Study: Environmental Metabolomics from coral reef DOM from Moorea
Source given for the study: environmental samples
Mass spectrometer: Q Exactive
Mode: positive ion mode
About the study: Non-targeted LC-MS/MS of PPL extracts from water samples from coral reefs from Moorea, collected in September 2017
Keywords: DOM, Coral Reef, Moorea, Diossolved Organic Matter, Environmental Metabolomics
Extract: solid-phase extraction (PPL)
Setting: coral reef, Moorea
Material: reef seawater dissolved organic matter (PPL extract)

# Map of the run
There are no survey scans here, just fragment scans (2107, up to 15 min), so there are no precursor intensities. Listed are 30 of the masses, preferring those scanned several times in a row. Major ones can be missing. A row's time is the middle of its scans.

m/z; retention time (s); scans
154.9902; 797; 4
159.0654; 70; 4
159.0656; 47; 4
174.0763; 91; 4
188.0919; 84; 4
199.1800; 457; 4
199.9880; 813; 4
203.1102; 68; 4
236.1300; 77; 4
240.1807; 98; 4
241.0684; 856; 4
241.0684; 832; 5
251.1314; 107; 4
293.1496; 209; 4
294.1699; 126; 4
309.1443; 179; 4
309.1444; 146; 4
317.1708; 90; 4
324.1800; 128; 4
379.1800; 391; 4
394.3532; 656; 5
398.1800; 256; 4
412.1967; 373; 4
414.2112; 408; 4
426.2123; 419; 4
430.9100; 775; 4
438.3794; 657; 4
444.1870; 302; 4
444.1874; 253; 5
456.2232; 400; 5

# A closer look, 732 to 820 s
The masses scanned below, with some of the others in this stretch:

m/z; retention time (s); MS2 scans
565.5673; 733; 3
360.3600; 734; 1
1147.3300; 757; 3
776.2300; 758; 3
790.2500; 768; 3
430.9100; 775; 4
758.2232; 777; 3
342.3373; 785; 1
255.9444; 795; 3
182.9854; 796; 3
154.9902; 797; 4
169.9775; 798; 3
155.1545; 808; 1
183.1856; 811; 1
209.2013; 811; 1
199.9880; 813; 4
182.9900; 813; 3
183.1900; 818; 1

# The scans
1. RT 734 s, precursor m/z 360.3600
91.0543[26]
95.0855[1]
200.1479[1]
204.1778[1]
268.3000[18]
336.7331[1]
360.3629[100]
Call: [M]+ of C25H46N; a weak lead is Cetalkonium, CCCCCCCCCCCCCCCC[N+](C)(C)Cc1ccccc1 or something close to it. (p = 0.53).
Chance of each structure for C25H46N [M]+: Cetalkonium, CCCCCCCCCCCCCCCC[N+](C)(C)Cc1ccccc1 0.21; not listed 0.79
Annotated peaks: 91.0543 C7H7+; 268.3000 C18H38N+ loss of C7H8; 360.3629 precursor

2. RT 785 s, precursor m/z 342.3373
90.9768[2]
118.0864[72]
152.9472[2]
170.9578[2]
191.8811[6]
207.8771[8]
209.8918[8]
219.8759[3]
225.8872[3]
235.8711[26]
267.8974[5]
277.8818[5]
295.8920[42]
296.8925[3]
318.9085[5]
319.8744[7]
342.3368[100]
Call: Ion formula probably C21H44NO2+.

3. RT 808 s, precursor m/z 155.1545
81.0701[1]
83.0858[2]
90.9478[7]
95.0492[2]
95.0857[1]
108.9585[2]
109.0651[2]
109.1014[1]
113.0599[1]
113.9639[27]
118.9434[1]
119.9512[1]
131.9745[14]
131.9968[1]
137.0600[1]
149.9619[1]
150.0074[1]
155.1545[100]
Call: Small ions: 95.0857 C7H11+, 83.0858 C6H11+. No formula scored well. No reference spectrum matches.

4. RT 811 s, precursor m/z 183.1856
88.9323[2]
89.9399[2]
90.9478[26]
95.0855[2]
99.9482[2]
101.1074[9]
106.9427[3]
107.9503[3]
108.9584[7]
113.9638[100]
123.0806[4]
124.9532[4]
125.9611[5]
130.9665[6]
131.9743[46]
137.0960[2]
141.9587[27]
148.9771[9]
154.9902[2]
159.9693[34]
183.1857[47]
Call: Ion formula probably C11H23N2+. This spectrum alone may not be enough to confirm it. Much of the strong signal is not assigned to this ion.

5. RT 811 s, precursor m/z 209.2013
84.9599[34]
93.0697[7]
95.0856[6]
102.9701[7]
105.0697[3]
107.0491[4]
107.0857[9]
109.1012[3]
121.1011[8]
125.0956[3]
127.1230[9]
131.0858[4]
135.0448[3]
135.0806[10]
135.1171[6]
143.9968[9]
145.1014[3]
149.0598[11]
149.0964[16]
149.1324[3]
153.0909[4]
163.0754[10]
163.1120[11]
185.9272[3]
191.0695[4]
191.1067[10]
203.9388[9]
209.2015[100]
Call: Ion formula probably C13H25N2+. This spectrum alone may not be enough to confirm it.

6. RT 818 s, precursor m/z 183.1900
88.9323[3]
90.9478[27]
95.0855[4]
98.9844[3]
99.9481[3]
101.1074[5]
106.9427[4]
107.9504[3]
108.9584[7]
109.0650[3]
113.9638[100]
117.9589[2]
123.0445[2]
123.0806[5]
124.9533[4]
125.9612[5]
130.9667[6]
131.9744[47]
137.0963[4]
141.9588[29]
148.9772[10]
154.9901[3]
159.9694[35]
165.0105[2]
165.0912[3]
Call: No formula scored well. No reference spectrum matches.

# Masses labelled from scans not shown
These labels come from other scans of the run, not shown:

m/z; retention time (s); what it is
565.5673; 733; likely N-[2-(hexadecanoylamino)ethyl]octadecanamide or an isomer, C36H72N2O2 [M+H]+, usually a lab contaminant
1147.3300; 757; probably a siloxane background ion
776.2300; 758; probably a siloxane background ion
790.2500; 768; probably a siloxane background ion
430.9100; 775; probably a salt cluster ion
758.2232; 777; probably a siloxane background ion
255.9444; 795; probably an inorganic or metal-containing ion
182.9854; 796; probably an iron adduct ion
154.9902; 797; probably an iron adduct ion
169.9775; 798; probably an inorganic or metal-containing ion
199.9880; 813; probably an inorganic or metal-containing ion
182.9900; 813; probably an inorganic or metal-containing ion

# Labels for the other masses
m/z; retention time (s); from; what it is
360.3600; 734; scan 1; tentatively Cetalkonium or an isomer, C25H46N [M]+, usually a lab contaminant
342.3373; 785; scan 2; tentatively C21H44NO2+
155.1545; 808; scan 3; unlabelled
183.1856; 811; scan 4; tentatively C11H23N2+ (the spectrum may be mixed)
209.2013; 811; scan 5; tentatively C13H25N2+
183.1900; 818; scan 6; unlabelled